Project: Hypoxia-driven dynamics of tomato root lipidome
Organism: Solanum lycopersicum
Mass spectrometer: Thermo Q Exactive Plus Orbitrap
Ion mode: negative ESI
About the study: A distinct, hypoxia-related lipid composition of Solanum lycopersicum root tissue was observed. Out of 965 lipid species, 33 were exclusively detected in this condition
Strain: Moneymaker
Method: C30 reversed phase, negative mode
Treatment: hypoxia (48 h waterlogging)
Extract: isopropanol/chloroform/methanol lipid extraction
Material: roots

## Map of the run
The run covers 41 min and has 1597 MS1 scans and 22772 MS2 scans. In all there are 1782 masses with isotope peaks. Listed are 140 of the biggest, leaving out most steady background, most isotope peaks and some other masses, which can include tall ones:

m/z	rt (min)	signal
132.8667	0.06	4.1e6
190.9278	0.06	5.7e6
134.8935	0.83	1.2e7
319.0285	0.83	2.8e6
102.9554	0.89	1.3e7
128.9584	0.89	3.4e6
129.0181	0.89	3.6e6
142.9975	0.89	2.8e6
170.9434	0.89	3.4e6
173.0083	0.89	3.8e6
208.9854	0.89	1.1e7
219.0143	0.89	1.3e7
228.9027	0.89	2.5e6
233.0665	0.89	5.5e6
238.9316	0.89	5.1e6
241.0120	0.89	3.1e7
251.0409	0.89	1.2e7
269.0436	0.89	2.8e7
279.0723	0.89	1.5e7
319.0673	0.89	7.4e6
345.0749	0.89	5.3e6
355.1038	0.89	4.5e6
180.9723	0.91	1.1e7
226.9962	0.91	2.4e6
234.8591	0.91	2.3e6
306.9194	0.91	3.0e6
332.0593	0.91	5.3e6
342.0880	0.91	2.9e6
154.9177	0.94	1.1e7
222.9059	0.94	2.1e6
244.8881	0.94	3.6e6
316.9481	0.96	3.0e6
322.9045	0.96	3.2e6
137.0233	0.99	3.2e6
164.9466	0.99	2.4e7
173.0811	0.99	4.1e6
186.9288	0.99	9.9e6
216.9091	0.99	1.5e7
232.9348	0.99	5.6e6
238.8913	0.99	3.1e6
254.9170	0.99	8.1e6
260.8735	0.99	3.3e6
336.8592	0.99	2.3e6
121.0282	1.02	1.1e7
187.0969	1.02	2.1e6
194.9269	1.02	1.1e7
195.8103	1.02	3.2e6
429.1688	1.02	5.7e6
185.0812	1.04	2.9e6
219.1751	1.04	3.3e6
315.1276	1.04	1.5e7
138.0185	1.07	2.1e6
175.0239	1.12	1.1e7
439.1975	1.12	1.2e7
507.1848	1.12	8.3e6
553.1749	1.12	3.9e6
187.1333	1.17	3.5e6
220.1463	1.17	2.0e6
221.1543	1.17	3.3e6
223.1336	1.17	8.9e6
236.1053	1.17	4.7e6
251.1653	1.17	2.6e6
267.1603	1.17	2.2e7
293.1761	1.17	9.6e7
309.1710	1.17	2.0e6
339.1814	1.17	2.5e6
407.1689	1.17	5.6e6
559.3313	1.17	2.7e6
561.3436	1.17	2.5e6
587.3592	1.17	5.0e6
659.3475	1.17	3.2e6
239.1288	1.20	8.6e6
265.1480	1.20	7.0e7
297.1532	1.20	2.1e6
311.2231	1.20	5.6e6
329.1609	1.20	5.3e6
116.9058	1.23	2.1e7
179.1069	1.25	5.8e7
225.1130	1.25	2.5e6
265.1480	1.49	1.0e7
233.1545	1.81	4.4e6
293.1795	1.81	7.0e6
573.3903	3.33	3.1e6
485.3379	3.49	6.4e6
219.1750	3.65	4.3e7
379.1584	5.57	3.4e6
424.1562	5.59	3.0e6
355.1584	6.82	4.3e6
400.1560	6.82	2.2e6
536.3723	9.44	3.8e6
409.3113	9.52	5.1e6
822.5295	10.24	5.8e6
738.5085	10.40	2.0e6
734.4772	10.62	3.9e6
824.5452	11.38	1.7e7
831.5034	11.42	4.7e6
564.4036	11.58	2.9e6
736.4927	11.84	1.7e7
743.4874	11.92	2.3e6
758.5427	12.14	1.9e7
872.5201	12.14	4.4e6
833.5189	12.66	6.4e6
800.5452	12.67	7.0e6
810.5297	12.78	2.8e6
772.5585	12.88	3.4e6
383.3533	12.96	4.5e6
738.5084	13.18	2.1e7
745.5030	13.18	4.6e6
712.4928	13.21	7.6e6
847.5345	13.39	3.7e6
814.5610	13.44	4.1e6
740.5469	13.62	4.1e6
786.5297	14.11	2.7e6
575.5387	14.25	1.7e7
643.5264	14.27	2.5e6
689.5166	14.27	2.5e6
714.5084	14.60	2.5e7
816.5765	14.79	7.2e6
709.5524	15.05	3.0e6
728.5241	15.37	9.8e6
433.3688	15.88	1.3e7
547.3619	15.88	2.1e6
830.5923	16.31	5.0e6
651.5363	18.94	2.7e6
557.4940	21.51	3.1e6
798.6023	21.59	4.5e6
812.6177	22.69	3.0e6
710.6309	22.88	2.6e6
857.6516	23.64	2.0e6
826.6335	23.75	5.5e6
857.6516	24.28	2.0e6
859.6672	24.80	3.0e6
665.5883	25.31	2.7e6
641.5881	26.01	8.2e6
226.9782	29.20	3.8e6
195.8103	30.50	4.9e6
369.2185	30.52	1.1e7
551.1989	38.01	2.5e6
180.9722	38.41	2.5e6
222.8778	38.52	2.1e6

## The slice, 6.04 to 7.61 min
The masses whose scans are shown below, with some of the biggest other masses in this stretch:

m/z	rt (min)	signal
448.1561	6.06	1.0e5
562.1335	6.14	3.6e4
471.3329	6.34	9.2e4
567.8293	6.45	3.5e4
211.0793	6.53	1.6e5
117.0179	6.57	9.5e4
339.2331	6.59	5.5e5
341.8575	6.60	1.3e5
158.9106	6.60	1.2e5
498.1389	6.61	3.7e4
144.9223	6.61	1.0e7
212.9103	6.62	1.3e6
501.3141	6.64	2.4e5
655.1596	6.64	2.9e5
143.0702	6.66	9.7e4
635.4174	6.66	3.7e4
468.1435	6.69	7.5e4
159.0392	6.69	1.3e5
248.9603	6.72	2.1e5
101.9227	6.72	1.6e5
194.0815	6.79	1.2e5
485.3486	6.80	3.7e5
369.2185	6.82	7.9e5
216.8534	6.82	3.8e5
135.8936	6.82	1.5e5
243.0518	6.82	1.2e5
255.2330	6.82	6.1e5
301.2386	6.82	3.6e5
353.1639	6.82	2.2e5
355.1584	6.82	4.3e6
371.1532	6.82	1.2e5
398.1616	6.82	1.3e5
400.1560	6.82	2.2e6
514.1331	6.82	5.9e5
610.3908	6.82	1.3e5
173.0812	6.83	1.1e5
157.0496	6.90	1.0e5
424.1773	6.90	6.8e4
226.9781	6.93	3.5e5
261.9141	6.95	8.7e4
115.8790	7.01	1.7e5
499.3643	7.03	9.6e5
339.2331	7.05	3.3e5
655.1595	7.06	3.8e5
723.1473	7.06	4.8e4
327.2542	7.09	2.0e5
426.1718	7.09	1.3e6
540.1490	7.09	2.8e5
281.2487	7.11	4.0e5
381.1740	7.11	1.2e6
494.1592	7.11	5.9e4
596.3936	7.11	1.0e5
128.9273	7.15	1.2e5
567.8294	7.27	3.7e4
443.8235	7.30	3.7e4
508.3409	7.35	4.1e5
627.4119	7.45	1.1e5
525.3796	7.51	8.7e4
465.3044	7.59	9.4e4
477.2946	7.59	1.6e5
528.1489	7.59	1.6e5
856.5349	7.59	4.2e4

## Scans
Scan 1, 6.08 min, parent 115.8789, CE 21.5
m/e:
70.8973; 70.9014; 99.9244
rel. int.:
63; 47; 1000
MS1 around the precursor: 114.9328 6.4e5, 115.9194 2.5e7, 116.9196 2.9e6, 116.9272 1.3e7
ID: Likely inorganic or metal-containing ion. A better scan would help confirm this. Confidence 0.78. The spectrum may be mixed.

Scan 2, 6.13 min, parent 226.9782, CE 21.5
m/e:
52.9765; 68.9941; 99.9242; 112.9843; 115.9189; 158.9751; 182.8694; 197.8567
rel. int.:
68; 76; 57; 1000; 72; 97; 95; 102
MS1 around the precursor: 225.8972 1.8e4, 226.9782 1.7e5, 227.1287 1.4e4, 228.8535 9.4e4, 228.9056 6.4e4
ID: Likely inorganic or metal-containing ion. A better scan would help confirm this. Confidence 0.78.

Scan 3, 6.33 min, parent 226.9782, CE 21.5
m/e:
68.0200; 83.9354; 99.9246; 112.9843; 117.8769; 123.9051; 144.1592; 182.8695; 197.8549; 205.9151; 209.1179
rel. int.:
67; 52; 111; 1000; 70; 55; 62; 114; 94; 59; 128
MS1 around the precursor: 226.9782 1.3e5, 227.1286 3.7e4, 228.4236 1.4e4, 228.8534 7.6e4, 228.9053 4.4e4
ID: Likely inorganic or metal-containing ion. Confidence 0.80.

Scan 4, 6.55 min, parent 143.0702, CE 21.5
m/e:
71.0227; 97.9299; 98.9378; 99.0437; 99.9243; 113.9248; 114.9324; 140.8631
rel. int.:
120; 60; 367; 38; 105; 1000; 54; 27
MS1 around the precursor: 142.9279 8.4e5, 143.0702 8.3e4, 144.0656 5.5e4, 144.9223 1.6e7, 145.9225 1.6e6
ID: Likely inorganic or metal-containing ion. Confidence 0.80. The spectrum may be mixed.

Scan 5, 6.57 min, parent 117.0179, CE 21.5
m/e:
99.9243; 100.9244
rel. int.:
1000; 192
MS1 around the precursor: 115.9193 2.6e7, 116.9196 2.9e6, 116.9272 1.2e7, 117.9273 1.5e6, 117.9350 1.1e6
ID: Likely inorganic or metal-containing ion. A better scan would help confirm this. Confidence 0.78. The spectrum may be mixed.

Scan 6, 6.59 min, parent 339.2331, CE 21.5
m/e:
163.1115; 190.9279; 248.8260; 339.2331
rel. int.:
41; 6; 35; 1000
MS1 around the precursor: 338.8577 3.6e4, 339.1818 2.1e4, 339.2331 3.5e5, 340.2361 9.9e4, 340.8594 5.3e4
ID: Composition C23H31O2-; not identified further.

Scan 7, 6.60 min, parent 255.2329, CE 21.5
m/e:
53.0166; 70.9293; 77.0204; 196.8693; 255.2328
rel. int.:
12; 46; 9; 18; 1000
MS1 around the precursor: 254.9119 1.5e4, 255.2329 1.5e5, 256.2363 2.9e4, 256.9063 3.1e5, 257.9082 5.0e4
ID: Best ion formula, uncertain: C16H31O2-.

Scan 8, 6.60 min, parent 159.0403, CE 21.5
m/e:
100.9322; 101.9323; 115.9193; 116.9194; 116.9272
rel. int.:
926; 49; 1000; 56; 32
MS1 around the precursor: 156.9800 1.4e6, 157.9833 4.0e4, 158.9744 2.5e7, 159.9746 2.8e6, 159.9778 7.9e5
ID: Likely inorganic or metal-containing ion. Confidence 0.80. The spectrum may be mixed.

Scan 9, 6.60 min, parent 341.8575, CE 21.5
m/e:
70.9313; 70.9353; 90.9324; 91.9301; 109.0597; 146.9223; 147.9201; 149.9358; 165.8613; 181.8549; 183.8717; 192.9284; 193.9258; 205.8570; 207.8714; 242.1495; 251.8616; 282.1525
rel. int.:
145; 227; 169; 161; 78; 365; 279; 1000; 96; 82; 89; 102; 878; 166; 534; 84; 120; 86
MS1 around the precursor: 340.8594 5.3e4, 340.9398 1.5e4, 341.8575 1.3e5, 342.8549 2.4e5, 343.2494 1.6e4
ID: Likely inorganic or metal-containing ion. Confidence 0.80.

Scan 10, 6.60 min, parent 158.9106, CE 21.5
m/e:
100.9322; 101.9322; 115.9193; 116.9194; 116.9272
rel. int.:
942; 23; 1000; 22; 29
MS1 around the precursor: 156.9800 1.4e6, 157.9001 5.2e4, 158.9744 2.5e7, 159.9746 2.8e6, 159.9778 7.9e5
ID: Likely inorganic or metal-containing ion. Confidence 0.80. The spectrum may be mixed.

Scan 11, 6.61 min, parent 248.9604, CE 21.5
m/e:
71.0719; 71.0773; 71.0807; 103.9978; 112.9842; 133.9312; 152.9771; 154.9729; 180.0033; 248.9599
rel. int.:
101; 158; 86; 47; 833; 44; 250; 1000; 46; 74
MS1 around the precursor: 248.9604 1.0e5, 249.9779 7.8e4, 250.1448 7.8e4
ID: Likely inorganic or metal-containing ion. Confidence 0.80.

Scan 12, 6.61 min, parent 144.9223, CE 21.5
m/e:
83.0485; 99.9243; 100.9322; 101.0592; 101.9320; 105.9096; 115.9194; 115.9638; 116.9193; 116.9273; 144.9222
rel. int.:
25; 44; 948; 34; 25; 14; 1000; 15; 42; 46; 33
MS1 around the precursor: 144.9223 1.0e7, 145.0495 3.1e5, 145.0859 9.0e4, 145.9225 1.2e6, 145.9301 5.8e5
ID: Likely inorganic or metal-containing ion. Confidence 0.80.

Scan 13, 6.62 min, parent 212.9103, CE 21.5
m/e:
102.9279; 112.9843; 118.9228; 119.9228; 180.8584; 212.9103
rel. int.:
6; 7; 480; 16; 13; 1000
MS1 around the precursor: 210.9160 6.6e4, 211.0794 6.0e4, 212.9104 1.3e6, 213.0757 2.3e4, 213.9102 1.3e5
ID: Likely inorganic or metal-containing ion. Confidence 0.80.

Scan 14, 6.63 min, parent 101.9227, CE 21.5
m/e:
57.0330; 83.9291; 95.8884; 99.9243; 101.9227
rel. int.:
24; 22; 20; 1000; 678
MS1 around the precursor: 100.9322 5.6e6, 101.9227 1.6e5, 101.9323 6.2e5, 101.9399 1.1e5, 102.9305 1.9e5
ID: Likely inorganic or metal-containing ion. A better scan would help confirm this. Confidence 0.78. The spectrum may be mixed.

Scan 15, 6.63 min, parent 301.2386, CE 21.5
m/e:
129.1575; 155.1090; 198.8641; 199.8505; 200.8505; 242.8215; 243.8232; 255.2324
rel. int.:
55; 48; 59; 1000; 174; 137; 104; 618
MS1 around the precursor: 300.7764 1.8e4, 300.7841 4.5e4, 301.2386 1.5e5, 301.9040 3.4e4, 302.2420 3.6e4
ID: Composition C17H33O4-; not identified further. Much of the strong signal is not assigned to this ion.

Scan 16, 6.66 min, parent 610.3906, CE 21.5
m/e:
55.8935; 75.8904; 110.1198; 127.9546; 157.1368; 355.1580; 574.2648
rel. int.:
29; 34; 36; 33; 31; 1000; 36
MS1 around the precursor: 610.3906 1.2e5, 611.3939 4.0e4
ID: Candidate ion formulas, none certain: C40H52NO4- 0.56. If right, neutral C40H53NO4, [M-H]-.

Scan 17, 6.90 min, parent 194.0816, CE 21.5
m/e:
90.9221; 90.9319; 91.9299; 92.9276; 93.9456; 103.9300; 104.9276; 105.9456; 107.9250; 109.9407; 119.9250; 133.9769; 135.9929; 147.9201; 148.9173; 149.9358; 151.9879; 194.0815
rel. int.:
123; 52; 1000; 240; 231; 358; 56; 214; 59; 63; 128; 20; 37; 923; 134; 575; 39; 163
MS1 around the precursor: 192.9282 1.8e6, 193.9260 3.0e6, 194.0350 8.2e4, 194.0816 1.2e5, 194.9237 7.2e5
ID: Likely inorganic or metal-containing ion. Confidence 0.80. The spectrum may be mixed.

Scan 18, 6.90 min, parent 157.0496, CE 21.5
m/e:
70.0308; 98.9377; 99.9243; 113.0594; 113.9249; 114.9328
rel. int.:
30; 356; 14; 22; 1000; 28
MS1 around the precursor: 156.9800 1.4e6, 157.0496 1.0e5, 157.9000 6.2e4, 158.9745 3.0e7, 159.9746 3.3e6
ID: Likely inorganic or metal-containing ion. Confidence 0.80. The spectrum may be mixed.

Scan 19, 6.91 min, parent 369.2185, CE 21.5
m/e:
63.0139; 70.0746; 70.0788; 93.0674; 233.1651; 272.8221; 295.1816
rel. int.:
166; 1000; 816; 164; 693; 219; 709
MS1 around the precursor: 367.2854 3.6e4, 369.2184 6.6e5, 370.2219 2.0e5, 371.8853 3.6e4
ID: Best ion formula, uncertain: C22H29N2O3-. A better scan would help confirm this. Confidence 0.82.
Peak formulas, by exact mass:
- 93.0674 = C2H9N2O2-
- 233.1651 = C14H21N2O-
- 295.1816 = C19H23N2O- loss of C3H6O2

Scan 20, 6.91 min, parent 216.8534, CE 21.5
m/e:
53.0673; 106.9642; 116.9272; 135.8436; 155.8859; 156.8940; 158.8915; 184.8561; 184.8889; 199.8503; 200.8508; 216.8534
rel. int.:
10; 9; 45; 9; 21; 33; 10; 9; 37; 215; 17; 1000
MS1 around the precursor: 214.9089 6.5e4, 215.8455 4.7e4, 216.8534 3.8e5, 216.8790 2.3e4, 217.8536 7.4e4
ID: Likely inorganic or metal-containing ion. Confidence 0.80.

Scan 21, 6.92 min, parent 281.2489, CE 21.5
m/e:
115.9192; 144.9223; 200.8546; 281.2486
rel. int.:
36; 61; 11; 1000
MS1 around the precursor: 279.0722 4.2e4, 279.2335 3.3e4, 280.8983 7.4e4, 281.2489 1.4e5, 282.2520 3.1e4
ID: Best ion formula, uncertain: C18H33O2-.

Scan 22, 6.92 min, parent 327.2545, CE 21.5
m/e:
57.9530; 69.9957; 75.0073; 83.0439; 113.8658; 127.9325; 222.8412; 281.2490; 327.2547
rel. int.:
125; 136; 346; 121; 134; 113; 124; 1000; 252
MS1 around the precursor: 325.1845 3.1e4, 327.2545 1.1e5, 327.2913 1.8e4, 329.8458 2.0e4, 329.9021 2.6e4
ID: Composition C19H35O4-; not identified further. A better scan would help confirm this.

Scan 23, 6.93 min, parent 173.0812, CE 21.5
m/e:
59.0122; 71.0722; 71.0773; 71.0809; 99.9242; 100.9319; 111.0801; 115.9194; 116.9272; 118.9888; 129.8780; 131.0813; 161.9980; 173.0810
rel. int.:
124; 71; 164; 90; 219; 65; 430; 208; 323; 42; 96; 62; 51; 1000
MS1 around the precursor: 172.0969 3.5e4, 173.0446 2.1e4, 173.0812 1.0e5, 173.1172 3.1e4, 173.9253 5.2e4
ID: Likely inorganic or metal-containing ion. A better scan would help confirm this. Confidence 0.78.

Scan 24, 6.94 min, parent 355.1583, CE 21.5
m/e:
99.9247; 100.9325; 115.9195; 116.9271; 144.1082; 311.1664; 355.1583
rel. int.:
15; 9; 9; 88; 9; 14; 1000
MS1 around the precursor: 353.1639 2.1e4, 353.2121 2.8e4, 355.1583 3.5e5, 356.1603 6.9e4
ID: Probably not a sample metabolite as such: iron adduct ion, FeC17H31O4-. Confidence 0.54.

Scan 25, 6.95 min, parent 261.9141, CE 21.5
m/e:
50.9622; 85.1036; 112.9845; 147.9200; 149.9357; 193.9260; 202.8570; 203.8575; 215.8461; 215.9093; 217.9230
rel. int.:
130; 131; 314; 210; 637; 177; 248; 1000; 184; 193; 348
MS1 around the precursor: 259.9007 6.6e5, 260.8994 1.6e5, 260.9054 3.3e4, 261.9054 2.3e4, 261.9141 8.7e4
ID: Precursor loses CO2 to 217.9230, CH2O2 to 215.9093.

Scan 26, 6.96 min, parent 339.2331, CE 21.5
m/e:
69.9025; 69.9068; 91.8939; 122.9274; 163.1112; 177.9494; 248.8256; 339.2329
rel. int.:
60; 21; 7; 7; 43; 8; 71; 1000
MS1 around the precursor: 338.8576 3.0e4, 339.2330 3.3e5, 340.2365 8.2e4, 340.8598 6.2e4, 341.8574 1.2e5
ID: Composition C23H31O2-; not identified further. A better scan would help confirm this.

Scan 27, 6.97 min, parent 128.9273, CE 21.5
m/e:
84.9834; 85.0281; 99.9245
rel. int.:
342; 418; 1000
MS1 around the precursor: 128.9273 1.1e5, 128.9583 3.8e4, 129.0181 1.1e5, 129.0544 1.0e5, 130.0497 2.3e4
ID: Likely inorganic or metal-containing ion. A better scan would help confirm this. Confidence 0.78. The spectrum may be mixed.

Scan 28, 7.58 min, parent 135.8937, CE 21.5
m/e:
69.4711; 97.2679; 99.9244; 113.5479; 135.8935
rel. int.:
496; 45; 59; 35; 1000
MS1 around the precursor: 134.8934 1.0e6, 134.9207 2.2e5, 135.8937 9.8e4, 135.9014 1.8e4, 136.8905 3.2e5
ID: Likely inorganic or metal-containing ion. A better scan would help confirm this. Confidence 0.78.

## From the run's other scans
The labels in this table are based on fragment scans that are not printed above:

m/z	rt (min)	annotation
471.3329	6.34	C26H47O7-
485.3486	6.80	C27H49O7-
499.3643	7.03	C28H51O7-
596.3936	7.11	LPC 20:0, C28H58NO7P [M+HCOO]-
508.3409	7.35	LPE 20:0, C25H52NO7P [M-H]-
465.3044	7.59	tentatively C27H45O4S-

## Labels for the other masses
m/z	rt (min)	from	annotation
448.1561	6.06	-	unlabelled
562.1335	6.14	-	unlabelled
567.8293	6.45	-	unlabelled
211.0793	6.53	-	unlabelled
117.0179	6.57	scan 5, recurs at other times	probably an inorganic or metal-containing ion (perhaps background, or a peak's tail)
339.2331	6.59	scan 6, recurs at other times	probably C23H31O2- (perhaps background, or a peak's tail)
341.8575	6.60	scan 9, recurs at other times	probably an inorganic or metal-containing ion (perhaps background, or a peak's tail)
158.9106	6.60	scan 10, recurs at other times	probably an inorganic or metal-containing ion (perhaps background, or a peak's tail)
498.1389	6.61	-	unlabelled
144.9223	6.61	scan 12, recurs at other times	probably an inorganic or metal-containing ion (perhaps background, or a peak's tail)
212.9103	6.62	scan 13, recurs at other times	probably an inorganic or metal-containing ion (perhaps background, or a peak's tail)
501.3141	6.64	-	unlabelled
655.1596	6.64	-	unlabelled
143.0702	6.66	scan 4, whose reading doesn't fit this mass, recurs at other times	unlabelled (perhaps background, or a peak's tail)
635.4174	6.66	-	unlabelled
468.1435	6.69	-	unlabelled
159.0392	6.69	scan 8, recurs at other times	probably an inorganic or metal-containing ion (perhaps background, or a peak's tail)
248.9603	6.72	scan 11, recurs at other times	probably an inorganic or metal-containing ion (perhaps background, or a peak's tail)
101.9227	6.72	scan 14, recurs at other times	probably an inorganic or metal-containing ion (perhaps background, or a peak's tail)
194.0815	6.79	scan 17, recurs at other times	probably an inorganic or metal-containing ion (perhaps background, or a peak's tail)
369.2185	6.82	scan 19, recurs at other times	tentatively C22H29N2O3- (perhaps background, or a peak's tail)
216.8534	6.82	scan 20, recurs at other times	probably an inorganic or metal-containing ion (perhaps background, or a peak's tail)
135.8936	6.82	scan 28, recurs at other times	probably an inorganic or metal-containing ion (perhaps background, or a peak's tail)
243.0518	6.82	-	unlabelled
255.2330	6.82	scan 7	tentatively C16H31O2-
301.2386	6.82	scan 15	probably C17H33O4- (the spectrum may be mixed)
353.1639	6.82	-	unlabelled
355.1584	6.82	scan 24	probably an iron adduct ion
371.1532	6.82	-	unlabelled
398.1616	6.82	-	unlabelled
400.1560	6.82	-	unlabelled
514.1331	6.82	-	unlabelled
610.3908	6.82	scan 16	unlabelled
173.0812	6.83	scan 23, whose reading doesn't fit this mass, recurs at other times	unlabelled (perhaps background, or a peak's tail)
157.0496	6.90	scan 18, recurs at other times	probably an inorganic or metal-containing ion (perhaps background, or a peak's tail)
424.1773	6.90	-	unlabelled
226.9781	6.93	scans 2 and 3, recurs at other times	probably an inorganic or metal-containing ion (perhaps background, or a peak's tail)
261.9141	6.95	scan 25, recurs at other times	unlabelled (perhaps background, or a peak's tail)
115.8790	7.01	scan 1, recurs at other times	probably an inorganic or metal-containing ion (perhaps background, or a peak's tail)
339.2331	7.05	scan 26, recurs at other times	probably C23H31O2- (perhaps background, or a peak's tail)
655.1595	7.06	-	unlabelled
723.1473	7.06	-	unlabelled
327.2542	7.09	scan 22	probably C19H35O4-
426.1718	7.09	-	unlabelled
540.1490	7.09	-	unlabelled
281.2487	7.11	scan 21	tentatively C18H33O2-
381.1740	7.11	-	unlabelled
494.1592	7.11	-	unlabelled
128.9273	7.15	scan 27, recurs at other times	probably an inorganic or metal-containing ion (perhaps background, or a peak's tail)
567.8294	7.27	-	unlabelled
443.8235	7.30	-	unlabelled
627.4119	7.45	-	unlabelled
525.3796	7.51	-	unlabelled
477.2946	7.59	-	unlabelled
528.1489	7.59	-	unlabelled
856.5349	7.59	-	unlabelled